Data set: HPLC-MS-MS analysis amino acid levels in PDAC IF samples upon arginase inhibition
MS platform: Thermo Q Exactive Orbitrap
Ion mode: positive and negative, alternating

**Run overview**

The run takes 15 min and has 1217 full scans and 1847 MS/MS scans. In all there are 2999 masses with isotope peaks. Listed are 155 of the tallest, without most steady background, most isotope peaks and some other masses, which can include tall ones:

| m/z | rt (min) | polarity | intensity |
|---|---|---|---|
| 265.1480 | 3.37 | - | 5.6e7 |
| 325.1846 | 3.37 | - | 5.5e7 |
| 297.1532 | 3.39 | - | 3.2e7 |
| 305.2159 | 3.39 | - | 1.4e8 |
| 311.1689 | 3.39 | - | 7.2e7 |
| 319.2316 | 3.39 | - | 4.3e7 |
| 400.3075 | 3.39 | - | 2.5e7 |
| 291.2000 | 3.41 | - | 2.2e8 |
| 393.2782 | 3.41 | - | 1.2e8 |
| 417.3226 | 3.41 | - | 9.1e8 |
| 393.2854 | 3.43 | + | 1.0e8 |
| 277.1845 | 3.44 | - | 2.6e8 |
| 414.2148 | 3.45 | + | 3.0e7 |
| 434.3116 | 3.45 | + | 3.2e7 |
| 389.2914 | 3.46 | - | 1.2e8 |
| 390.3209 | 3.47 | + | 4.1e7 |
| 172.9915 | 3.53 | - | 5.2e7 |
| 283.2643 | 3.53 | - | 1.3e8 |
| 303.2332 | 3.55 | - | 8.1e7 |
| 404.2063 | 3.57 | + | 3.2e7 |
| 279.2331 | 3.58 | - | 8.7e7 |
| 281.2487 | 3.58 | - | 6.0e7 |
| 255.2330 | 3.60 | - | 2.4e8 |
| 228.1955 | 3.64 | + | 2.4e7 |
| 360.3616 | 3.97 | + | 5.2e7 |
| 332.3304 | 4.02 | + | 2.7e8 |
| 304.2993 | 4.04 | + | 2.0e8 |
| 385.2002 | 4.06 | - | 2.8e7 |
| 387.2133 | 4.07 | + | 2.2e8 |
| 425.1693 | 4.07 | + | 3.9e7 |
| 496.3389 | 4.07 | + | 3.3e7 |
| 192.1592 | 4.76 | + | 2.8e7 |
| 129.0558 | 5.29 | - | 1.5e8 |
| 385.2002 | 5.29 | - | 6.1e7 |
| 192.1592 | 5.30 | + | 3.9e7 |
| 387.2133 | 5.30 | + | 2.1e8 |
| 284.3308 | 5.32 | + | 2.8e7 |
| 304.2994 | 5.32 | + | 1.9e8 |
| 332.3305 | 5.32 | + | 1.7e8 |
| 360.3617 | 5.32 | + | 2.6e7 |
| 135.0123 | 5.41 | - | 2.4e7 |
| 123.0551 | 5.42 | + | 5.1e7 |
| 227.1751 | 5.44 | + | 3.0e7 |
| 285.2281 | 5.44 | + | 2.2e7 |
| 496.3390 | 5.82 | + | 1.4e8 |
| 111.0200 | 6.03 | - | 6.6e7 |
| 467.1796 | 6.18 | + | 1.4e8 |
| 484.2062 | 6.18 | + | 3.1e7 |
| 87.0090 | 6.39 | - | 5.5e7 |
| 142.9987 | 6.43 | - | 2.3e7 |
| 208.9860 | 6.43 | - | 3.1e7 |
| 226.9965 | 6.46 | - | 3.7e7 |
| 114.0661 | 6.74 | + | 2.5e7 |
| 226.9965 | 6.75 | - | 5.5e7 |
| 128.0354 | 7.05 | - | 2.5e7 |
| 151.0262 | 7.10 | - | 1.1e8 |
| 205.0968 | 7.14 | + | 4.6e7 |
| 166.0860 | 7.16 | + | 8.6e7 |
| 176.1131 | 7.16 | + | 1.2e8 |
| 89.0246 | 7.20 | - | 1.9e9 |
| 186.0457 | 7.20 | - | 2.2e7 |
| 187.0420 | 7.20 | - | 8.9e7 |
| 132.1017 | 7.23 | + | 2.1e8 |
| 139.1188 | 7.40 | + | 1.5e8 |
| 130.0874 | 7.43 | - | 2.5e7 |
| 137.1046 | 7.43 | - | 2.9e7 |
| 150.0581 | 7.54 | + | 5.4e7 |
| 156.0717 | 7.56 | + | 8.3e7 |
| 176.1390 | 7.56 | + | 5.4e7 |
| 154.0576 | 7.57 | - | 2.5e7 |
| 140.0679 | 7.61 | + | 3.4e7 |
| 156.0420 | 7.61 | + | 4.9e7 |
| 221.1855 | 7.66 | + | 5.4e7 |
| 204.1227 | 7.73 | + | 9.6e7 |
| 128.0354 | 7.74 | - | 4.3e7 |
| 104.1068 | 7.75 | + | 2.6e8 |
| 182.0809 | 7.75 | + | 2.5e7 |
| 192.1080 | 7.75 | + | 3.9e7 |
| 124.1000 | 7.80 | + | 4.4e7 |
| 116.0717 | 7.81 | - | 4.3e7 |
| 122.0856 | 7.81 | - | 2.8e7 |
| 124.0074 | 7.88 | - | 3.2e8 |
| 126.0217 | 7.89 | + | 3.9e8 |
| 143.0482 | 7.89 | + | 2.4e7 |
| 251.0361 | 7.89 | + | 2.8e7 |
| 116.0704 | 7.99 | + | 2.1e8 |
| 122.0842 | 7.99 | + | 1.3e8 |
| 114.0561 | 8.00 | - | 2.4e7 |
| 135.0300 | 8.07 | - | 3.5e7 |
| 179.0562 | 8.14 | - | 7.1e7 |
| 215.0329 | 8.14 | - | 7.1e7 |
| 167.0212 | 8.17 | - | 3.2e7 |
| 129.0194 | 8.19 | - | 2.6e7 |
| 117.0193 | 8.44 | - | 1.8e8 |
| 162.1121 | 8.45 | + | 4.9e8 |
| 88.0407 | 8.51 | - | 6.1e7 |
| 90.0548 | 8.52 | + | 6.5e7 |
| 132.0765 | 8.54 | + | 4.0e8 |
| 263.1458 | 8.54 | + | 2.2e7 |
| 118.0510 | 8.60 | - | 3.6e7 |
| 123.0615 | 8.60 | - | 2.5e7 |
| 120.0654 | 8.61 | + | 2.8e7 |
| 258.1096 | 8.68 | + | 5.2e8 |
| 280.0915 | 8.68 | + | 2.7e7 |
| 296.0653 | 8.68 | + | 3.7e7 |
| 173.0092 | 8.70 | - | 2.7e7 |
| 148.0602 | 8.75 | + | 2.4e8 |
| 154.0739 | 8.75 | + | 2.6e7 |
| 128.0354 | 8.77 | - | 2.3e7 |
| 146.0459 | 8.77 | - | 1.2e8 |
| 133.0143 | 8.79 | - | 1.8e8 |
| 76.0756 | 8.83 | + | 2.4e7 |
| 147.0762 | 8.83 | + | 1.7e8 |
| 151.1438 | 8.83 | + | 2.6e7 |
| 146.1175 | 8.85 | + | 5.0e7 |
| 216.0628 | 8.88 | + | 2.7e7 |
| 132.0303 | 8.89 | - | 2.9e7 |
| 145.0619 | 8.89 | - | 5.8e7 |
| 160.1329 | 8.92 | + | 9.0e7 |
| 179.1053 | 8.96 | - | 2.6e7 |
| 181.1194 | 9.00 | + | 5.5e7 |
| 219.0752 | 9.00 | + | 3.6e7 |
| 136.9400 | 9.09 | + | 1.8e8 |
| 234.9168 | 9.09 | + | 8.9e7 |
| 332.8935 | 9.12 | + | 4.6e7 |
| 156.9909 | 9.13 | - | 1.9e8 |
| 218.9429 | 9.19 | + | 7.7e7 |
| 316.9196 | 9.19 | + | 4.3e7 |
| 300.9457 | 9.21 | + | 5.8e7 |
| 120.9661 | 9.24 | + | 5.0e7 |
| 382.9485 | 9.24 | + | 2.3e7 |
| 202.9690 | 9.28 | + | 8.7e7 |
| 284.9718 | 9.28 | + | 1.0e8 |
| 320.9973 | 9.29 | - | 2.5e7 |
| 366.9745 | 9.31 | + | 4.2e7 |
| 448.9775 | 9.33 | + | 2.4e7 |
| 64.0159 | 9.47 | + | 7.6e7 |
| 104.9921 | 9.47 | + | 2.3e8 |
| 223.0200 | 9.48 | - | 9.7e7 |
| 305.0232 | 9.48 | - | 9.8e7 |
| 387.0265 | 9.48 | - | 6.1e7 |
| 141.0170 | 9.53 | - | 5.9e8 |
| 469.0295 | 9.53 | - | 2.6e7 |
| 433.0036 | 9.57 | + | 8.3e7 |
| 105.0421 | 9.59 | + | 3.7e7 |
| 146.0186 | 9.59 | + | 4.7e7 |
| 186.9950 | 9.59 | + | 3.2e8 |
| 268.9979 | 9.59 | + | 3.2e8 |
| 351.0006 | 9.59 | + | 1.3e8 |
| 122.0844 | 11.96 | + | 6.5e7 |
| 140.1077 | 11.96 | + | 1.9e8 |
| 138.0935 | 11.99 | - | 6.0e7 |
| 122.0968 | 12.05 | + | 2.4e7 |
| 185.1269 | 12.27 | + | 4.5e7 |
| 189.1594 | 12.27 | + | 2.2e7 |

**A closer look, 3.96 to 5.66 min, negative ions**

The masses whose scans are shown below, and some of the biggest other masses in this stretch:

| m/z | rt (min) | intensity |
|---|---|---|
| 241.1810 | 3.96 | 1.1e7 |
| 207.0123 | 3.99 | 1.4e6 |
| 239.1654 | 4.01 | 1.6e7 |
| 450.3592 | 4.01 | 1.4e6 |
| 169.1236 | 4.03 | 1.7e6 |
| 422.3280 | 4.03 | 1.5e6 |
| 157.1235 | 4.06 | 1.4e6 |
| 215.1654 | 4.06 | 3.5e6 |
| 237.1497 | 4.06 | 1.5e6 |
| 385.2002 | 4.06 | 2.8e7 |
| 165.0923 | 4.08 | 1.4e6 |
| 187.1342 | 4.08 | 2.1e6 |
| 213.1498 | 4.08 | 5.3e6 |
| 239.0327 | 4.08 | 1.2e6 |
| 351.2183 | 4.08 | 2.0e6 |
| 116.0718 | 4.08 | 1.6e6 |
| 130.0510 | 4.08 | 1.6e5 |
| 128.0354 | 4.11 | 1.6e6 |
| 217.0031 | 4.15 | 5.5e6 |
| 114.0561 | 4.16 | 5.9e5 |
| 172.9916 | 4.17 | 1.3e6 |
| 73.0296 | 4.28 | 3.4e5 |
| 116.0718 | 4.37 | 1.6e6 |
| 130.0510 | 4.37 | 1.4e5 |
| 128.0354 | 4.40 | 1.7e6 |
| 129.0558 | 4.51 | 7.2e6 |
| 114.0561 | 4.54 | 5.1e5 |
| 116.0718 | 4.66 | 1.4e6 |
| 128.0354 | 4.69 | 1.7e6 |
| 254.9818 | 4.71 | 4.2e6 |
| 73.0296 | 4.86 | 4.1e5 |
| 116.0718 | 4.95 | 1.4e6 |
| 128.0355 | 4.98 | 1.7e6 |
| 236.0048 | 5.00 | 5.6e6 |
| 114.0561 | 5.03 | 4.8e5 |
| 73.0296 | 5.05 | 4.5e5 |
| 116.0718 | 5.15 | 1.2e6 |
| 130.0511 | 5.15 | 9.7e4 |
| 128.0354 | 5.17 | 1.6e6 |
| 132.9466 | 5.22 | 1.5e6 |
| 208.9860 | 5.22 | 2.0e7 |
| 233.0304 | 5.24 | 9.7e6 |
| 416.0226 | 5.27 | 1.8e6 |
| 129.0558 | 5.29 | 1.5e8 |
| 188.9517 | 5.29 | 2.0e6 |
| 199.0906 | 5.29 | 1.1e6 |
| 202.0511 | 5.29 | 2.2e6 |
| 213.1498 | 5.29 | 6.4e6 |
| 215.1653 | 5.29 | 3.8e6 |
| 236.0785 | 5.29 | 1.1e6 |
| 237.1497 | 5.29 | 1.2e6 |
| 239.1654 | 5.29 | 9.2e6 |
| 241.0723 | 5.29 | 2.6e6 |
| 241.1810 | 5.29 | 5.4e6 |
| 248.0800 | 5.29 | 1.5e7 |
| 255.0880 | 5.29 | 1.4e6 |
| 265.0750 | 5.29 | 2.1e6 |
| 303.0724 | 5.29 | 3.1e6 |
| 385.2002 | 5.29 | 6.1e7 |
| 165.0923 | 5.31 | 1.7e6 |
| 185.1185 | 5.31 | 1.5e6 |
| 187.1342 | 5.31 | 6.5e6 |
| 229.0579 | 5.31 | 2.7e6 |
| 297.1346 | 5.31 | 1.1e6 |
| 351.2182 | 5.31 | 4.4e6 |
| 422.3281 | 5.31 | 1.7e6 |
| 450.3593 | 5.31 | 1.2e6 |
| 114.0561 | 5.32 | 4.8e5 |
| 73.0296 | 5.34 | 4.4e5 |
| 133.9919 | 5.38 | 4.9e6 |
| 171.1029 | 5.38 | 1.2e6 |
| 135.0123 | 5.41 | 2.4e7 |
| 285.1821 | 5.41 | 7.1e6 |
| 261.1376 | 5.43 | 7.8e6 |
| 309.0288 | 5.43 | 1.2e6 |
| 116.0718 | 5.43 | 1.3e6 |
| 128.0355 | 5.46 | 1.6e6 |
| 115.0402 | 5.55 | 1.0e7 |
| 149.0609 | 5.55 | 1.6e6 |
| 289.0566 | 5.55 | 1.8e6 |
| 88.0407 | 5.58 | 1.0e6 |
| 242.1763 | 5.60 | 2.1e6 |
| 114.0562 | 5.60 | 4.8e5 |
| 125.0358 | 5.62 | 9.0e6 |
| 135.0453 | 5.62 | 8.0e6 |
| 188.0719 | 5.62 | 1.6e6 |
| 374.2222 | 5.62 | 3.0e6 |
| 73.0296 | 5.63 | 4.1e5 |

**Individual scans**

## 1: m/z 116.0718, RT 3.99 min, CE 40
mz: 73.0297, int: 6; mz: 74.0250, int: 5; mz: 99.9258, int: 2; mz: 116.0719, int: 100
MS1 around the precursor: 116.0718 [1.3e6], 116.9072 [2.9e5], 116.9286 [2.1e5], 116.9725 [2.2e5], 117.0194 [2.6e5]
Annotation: Ion formula C5H10NO2-; adduct and structure open. Estimated probability 1.00.
Peak formulas, by exact mass: m/z 116.0719 C5H10NO2- precursor; m/z 74.0250 C2H4NO2- loss of C3H6; m/z 73.0297 C3H5O2- loss of C2H5N

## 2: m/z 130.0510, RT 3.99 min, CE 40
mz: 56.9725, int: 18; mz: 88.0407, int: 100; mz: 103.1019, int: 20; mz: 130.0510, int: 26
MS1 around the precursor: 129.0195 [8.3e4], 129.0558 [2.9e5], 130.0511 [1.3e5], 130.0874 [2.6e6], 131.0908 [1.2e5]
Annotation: Ion formula C5H8NO3-; adduct and structure open. Estimated probability 0.95.
Peak formulas, by exact mass: m/z 130.0510 C5H8NO3- precursor; m/z 88.0407 C3H6NO2- loss of C2H2O

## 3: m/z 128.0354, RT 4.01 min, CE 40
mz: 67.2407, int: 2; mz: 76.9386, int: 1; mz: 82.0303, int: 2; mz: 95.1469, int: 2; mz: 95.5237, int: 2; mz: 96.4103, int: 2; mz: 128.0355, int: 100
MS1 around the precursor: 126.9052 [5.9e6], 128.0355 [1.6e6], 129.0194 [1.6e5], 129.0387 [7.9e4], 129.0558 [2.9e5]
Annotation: Ion formula C5H6NO3-; adduct and structure open. This scan alone may not settle the call.

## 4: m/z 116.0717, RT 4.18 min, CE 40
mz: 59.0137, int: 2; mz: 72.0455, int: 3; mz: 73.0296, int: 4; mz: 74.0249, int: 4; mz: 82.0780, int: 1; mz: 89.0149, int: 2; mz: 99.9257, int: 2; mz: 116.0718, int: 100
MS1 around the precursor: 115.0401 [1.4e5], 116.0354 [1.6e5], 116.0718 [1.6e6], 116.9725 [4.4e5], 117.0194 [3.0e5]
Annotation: Ion formula C5H10NO2-; adduct and structure open. Estimated probability 1.00.
Peak formulas, by exact mass: m/z 116.0718 C5H10NO2- precursor; m/z 74.0249 C2H4NO2- loss of C3H6; m/z 73.0296 C3H5O2- loss of C2H5N; m/z 72.0455 C3H6NO- loss of C2H4O; m/z 59.0137 C2H3O2- loss of C3H7N

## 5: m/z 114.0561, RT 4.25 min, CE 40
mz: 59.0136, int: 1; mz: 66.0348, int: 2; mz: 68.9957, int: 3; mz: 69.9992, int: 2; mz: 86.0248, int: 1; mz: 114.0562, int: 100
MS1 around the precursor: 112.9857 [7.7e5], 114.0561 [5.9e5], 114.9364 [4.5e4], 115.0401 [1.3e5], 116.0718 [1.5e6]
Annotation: Ion formula C5H8NO2-; adduct and structure open. Estimated probability 0.98. Class: Carboxylic acids and derivatives.
Peak formulas, by exact mass: m/z 114.0562 C5H8NO2- precursor; m/z 86.0248 C3H4NO2- loss of C2H4; m/z 66.0348 C4H4N- loss of CH4O2; m/z 59.0136 C2H3O2- loss of C3H5N

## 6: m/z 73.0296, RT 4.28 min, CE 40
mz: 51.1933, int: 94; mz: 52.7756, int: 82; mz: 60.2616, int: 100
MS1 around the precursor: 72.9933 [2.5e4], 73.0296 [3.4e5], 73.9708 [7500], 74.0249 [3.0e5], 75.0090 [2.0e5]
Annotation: Best ion formula, uncertain: C3H5O2-. May be an in-source fragment. Much of the strong signal is not assigned to this ion.

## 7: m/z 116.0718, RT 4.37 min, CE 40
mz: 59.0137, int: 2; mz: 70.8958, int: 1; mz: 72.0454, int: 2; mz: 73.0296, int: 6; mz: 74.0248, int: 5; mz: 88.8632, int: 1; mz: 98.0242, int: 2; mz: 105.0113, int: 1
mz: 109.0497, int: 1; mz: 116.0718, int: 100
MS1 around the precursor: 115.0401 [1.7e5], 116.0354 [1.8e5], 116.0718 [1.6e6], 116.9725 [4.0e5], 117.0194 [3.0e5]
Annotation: Ion formula C5H10NO2-; adduct and structure open. Estimated probability 1.00.
Peak formulas, by exact mass: m/z 116.0718 C5H10NO2- precursor; m/z 74.0248 C2H4NO2- loss of C3H6; m/z 73.0296 C3H5O2- loss of C2H5N; m/z 72.0454 C3H6NO- loss of C2H4O; m/z 59.0137 C2H3O2- loss of C3H7N

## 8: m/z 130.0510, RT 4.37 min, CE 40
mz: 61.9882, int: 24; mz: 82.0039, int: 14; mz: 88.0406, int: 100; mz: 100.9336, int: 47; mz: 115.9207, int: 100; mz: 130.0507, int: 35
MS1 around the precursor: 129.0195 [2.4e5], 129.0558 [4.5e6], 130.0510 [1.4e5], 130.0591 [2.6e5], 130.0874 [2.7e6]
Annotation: Best ion formula, uncertain: C5H8NO3-. The spectrum may be mixed.

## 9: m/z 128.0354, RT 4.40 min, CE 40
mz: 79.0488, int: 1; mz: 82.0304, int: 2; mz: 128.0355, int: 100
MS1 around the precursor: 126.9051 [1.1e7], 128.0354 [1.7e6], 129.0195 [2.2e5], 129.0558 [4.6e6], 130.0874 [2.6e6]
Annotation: Ion formula C5H6NO3-; adduct and structure open. This scan alone may not settle the call. Estimated probability 0.98.
Peak formulas, by exact mass: m/z 128.0355 C5H6NO3- precursor; m/z 82.0304 C4H4NO- loss of CH2O2

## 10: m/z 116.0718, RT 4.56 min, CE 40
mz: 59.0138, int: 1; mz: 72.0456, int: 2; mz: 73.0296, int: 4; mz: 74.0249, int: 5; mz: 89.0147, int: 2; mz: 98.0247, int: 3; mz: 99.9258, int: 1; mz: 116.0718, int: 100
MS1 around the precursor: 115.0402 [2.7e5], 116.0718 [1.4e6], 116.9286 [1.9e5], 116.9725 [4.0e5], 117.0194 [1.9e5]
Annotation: Ion formula C5H10NO2-; adduct and structure open. Estimated probability 1.00.
Peak formulas, by exact mass: m/z 116.0718 C5H10NO2- precursor; m/z 74.0249 C2H4NO2- loss of C3H6; m/z 73.0296 C3H5O2- loss of C2H5N; m/z 72.0456 C3H6NO- loss of C2H4O; m/z 59.0138 C2H3O2- loss of C3H7N

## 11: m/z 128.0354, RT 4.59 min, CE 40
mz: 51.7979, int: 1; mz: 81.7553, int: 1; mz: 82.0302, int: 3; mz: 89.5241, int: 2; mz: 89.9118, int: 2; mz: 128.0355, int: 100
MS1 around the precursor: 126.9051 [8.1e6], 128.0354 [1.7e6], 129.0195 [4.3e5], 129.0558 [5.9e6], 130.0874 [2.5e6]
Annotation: Best ion formula, uncertain: C5H6NO3-. This scan alone may not settle the call.

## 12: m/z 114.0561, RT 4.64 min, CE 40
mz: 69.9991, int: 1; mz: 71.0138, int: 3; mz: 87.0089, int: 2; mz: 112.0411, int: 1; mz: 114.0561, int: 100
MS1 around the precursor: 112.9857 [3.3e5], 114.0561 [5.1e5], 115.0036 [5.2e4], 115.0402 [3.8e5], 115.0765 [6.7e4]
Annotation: Best ion formula, uncertain: C5H8NO2-.

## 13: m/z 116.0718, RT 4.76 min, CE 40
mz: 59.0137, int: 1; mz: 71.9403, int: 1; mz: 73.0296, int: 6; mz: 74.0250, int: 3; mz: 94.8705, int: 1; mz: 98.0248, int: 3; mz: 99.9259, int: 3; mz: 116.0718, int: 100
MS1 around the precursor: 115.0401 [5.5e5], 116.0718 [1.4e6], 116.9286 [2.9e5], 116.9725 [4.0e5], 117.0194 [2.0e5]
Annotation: Ion formula C5H10NO2-; adduct and structure open. Estimated probability 1.00.
Peak formulas, by exact mass: m/z 116.0718 C5H10NO2- precursor; m/z 74.0250 C2H4NO2- loss of C3H6; m/z 73.0296 C3H5O2- loss of C2H5N; m/z 59.0137 C2H3O2- loss of C3H7N

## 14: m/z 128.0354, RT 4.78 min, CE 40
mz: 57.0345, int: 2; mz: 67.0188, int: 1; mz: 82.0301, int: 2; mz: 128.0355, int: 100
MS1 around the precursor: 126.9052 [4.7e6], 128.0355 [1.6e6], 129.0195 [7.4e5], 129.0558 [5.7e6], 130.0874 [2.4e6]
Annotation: Ion formula C5H6NO3-; adduct and structure open. Estimated probability 1.00.
Peak formulas, by exact mass: m/z 128.0355 C5H6NO3- precursor; m/z 82.0301 C4H4NO- loss of CH2O2; m/z 67.0188 C4H3O- loss of CH3NO2; m/z 57.0345 C3H5O- loss of C2HNO2

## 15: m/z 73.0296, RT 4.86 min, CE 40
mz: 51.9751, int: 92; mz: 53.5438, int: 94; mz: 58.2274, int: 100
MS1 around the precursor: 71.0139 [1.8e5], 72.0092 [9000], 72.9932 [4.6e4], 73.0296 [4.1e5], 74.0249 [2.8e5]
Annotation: Best ion formula, uncertain: C3H5O2-. May be an in-source fragment. Much of the strong signal is not assigned to this ion.

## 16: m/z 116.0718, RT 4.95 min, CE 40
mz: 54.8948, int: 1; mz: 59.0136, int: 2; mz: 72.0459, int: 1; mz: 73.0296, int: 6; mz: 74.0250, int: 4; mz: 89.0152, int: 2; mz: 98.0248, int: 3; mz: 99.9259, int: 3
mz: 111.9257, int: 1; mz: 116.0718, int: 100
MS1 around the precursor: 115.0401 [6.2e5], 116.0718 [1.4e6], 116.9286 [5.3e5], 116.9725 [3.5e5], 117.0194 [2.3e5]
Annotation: Ion formula C5H10NO2-; adduct and structure open. Estimated probability 1.00.
Peak formulas, by exact mass: m/z 116.0718 C5H10NO2- precursor; m/z 74.0250 C2H4NO2- loss of C3H6; m/z 73.0296 C3H5O2- loss of C2H5N; m/z 72.0459 C3H6NO- loss of C2H4O; m/z 59.0136 C2H3O2- loss of C3H7N

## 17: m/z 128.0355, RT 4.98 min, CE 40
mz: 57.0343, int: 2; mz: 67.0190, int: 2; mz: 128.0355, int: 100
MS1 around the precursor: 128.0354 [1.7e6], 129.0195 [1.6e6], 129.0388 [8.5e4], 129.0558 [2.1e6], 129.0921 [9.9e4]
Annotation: Ion formula C5H6NO3-; adduct and structure open. Estimated probability 0.99.
Peak formulas, by exact mass: m/z 128.0355 C5H6NO3- precursor; m/z 67.0190 C4H3O- loss of CH3NO2; m/z 57.0343 C3H5O- loss of C2HNO2

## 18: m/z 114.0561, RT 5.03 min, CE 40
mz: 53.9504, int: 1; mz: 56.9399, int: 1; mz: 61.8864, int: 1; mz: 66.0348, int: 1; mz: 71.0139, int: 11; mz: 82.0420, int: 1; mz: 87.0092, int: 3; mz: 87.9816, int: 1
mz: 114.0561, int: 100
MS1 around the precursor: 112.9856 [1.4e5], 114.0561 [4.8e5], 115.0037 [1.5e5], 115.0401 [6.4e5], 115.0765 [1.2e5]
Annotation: C5H8NO2-; most likely C5H9NO2 as [M-H]-. No structure assigned. Estimated probability 0.93.
Structure candidates for C5H9NO2 [M-H]-, most likely first: 3-aminocyclobutane-1-carboxylic acid, NC1CC(C(=O)O)C1 (0.11); 4-methylazetidine-2-carboxylic acid, CC1CC(C(=O)O)N1 (0.08); Proline, O=C(O)C1CCCN1 (0.06); 1-methylazetidine-2-carboxylic acid, CN1CCC1C(=O)O (0.04); other (0.71)
Peak formulas, by exact mass: m/z 114.0561 C5H8NO2- precursor; m/z 71.0139 C3H3O2- loss of C2H5N; m/z 66.0348 C4H4N- loss of CH4O2

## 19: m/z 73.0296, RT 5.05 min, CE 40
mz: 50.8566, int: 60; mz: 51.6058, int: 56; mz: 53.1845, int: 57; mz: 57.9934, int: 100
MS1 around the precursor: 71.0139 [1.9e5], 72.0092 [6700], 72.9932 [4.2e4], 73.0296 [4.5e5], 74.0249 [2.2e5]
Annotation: Best ion formula, uncertain: C3H5O2-. May be an in-source fragment. Much of the strong signal is not assigned to this ion.

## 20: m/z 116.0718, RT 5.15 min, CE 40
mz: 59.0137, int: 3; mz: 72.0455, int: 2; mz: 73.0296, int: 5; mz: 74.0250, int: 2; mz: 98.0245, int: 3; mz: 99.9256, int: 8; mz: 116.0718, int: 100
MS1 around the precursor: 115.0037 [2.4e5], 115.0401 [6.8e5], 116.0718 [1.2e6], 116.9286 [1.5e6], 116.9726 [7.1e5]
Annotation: Ion formula C5H10NO2-; adduct and structure open. Estimated probability 1.00. Class: Carboxylic acids and derivatives.
Peak formulas, by exact mass: m/z 116.0718 C5H10NO2- precursor; m/z 74.0250 C2H4NO2- loss of C3H6; m/z 73.0296 C3H5O2- loss of C2H5N; m/z 72.0455 C3H6NO- loss of C2H4O; m/z 59.0137 C2H3O2- loss of C3H7N

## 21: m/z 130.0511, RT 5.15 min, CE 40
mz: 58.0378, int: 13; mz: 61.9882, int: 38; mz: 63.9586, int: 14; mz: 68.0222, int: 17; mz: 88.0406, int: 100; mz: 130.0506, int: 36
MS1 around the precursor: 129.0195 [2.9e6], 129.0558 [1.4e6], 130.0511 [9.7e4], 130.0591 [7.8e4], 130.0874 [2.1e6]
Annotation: Ion formula C5H8NO3-; adduct and structure open. Estimated probability 0.99. Class: Carboxylic acids and derivatives.
Peak formulas, by exact mass: m/z 130.0506 C5H8NO3- precursor; m/z 88.0406 C3H6NO2- loss of C2H2O

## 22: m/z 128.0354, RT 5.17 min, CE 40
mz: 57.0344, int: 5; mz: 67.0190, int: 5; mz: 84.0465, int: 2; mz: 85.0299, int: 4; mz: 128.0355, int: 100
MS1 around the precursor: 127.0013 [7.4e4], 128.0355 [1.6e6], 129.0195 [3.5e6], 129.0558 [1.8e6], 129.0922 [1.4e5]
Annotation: Ion formula C5H6NO3-; adduct and structure open. Estimated probability 0.99.
Peak formulas, by exact mass: m/z 128.0355 C5H6NO3- precursor; m/z 85.0299 C4H5O2- loss of HNCO; m/z 67.0190 C4H3O- loss of CH3NO2; m/z 57.0344 C3H5O- loss of C2HNO2

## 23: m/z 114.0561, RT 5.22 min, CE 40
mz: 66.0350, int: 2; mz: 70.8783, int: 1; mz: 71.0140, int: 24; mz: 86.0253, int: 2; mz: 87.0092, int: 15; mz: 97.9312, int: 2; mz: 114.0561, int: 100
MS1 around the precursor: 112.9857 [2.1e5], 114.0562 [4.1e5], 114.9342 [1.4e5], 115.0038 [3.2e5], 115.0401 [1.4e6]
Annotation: C5H8NO2-; most likely C5H9NO2 as [M-H]-. No structure assigned. Estimated probability 0.92.
Structure candidates for C5H9NO2 [M-H]-, most likely first: Proline, O=C(O)C1CCCN1 (0.45); 4-methylazetidine-2-carboxylic acid, CC1CC(C(=O)O)N1 (0.11); 3-aminocyclobutane-1-carboxylic acid, NC1CC(C(=O)O)C1 (0.08); 1-methylazetidine-2-carboxylic acid, CN1CCC1C(=O)O (0.05); 2-(ethenylamino)propanoic acid, C=CNC(C)C(=O)O (0.03); other (0.28)
Peak formulas, by exact mass: m/z 114.0561 C5H8NO2- precursor; m/z 86.0253 C3H4NO2- loss of C2H4; m/z 71.0140 C3H3O2- loss of C2H5N; m/z 66.0350 C4H4N- loss of CH4O2

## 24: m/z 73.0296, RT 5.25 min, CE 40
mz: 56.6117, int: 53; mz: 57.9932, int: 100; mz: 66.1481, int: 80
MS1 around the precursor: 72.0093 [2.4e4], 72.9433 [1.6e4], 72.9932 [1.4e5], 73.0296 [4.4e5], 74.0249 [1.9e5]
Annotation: Best ion formula, uncertain: C3H5O2-. May be an in-source fragment. Much of the strong signal is not assigned to this ion.

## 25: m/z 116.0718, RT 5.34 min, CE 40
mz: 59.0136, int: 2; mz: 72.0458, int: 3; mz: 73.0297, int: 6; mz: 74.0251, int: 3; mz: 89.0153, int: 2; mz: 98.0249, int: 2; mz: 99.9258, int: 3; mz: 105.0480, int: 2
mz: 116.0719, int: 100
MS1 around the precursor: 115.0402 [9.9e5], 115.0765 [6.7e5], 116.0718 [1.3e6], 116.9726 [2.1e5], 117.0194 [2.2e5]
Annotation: Ion formula C5H10NO2-; adduct and structure open. Estimated probability 1.00. Class: Carboxylic acids and derivatives.
Peak formulas, by exact mass: m/z 116.0719 C5H10NO2- precursor; m/z 74.0251 C2H4NO2- loss of C3H6; m/z 73.0297 C3H5O2- loss of C2H5N; m/z 72.0458 C3H6NO- loss of C2H4O; m/z 59.0136 C2H3O2- loss of C3H7N

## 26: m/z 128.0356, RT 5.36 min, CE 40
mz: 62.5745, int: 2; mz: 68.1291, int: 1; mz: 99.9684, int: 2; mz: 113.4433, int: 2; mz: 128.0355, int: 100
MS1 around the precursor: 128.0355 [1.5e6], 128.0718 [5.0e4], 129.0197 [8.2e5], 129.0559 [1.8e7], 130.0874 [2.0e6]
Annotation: Best ion formula, uncertain: C5H6NO3-. This scan alone may not settle the call.

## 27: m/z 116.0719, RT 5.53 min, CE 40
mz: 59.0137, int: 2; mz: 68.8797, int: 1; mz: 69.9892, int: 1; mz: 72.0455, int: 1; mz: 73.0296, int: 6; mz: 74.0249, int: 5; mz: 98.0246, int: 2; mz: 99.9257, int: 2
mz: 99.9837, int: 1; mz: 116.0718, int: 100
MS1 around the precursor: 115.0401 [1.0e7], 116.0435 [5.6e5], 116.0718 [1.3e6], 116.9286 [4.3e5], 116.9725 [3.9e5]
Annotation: Ion formula C5H10NO2-; adduct and structure open. Estimated probability 1.00.
Peak formulas, by exact mass: m/z 116.0718 C5H10NO2- precursor; m/z 74.0249 C2H4NO2- loss of C3H6; m/z 73.0296 C3H5O2- loss of C2H5N; m/z 72.0455 C3H6NO- loss of C2H4O; m/z 59.0137 C2H3O2- loss of C3H7N

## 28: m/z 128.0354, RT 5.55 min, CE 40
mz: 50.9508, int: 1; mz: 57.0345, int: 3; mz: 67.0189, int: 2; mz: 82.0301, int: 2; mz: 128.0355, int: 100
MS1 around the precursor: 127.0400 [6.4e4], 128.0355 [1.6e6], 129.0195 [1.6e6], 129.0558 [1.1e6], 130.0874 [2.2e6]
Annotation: Ion formula C5H6NO3-; adduct and structure open. Estimated probability 0.97.
Peak formulas, by exact mass: m/z 128.0355 C5H6NO3- precursor; m/z 82.0301 C4H4NO- loss of CH2O2; m/z 67.0189 C4H3O- loss of CH3NO2; m/z 57.0345 C3H5O- loss of C2HNO2

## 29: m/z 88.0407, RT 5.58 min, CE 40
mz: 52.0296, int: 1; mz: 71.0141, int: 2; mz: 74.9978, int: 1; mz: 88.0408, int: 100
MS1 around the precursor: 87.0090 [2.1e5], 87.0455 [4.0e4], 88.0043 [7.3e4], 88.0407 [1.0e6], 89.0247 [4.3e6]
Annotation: Best ion formula, uncertain: C3H6NO2-.

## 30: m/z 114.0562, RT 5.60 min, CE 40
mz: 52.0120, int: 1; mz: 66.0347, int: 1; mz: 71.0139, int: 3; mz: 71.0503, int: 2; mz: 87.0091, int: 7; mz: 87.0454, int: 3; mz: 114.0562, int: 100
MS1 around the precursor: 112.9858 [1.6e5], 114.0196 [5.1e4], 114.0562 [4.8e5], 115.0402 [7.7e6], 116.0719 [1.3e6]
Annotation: C5H8NO2-; most likely C5H9NO2 as [M-H]-. No structure assigned. Estimated probability 0.72.
Structure candidates for C5H9NO2 [M-H]-, most likely first: 4-methylazetidine-2-carboxylic acid, CC1CC(C(=O)O)N1 (0.12); Proline, O=C(O)C1CCCN1 (0.07); 2-oxopentanamide, CCCC(=O)C(N)=O (0.03); 1-hydroxyiminopentan-2-one, CCCC(=O)C=NO (0.03); 1-hydroxyimino-3-methylbutan-2-one, CC(C)C(=O)C=NO (0.03); other (0.72)
Peak formulas, by exact mass: m/z 114.0562 C5H8NO2- precursor; m/z 87.0454 C4H7O2- loss of HCN; m/z 71.0503 C4H7O- loss of HNCO; m/z 71.0139 C3H3O2- loss of C2H5N; m/z 66.0347 C4H4N- loss of CH4O2

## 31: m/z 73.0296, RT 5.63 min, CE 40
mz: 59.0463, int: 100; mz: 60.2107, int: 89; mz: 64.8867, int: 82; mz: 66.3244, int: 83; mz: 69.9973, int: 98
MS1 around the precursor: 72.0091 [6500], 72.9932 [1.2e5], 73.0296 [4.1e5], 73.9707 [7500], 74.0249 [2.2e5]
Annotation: Best ion formula, uncertain: C3H5O2-. May be an in-source fragment. Much of the strong signal is not assigned to this ion.

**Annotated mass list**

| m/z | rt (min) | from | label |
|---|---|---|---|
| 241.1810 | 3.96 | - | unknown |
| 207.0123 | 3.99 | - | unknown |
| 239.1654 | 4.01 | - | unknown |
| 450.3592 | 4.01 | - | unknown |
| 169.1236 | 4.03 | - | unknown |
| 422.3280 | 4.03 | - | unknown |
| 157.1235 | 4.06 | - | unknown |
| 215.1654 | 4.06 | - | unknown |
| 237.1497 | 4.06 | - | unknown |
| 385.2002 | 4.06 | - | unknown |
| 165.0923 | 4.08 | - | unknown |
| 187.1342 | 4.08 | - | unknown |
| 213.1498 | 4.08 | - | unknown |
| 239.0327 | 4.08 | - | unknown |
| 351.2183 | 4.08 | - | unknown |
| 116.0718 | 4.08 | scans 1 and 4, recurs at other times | C5H10NO2- (perhaps background, or a peak's tail) |
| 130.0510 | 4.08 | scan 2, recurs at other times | C5H8NO3- (perhaps background, or a peak's tail) |
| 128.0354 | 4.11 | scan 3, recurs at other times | probably C5H6NO3- (perhaps background, or a peak's tail) |
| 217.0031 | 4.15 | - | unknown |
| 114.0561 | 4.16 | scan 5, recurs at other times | C5H8NO2- (perhaps background, or a peak's tail) |
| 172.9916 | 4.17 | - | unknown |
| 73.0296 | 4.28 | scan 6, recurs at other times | tentatively C3H5O2- (the spectrum may be mixed) (perhaps background, or a peak's tail) |
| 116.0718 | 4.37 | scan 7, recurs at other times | C5H10NO2- (perhaps background, or a peak's tail) |
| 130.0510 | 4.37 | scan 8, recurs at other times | tentatively C5H8NO3- (the spectrum may be mixed) (perhaps background, or a peak's tail) |
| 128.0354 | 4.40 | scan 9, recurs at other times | probably C5H6NO3- (perhaps background, or a peak's tail) |
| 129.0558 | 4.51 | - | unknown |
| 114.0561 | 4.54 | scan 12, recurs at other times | tentatively C5H8NO2- (perhaps background, or a peak's tail) |
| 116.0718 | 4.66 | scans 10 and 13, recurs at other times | C5H10NO2- (perhaps background, or a peak's tail) |
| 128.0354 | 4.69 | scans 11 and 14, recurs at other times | tentatively C5H6NO3- (perhaps background, or a peak's tail) |
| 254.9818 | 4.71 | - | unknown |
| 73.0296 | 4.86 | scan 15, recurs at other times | tentatively C3H5O2- (the spectrum may be mixed) (perhaps background, or a peak's tail) |
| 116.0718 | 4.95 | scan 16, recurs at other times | C5H10NO2- (perhaps background, or a peak's tail) |
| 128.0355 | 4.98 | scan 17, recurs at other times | C5H6NO3- (perhaps background, or a peak's tail) |
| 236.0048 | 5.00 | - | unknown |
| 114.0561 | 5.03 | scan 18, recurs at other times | probably C5H9NO2 [M-H]- (perhaps background, or a peak's tail) |
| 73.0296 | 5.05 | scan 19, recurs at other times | tentatively C3H5O2- (the spectrum may be mixed) (perhaps background, or a peak's tail) |
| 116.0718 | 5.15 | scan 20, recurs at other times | C5H10NO2- (perhaps background, or a peak's tail) |
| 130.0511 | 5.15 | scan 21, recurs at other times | C5H8NO3- (perhaps background, or a peak's tail) |
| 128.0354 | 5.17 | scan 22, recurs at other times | C5H6NO3- (perhaps background, or a peak's tail) |
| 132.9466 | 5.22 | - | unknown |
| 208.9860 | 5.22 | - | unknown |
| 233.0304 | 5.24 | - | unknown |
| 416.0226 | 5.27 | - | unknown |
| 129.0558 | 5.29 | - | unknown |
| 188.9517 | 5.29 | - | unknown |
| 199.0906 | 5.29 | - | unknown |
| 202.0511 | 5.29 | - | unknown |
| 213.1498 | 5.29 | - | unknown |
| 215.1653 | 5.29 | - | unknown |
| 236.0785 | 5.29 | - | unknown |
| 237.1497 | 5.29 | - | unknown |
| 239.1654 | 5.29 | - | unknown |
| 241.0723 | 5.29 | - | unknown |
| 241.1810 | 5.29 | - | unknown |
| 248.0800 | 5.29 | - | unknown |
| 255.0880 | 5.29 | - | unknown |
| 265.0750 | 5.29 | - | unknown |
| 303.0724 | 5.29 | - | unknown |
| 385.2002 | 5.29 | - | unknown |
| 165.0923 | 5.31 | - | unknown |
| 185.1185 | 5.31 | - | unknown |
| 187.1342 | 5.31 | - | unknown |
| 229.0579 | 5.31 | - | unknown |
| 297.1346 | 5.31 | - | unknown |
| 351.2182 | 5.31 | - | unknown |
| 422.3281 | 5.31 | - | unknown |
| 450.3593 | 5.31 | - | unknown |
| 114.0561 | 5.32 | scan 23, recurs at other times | probably C5H9NO2 [M-H]- (perhaps background, or a peak's tail) |
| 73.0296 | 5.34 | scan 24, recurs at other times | tentatively C3H5O2- (the spectrum may be mixed) (perhaps background, or a peak's tail) |
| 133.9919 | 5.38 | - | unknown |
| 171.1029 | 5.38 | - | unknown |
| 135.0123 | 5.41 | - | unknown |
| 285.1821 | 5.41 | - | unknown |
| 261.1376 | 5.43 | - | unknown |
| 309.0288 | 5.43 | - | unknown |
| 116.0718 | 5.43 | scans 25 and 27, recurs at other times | C5H10NO2- (perhaps background, or a peak's tail) |
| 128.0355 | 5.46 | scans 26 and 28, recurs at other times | tentatively C5H6NO3- (perhaps background, or a peak's tail) |
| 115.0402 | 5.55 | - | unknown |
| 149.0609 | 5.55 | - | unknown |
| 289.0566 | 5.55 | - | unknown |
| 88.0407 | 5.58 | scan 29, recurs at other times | tentatively C3H6NO2- (perhaps background, or a peak's tail) |
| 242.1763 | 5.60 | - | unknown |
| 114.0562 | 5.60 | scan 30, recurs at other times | probably C5H9NO2 [M-H]- (perhaps background, or a peak's tail) |
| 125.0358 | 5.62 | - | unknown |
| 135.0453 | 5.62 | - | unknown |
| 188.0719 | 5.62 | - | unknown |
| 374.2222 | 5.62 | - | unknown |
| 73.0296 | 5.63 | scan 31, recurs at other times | tentatively C3H5O2- (the spectrum may be mixed) (perhaps background, or a peak's tail) |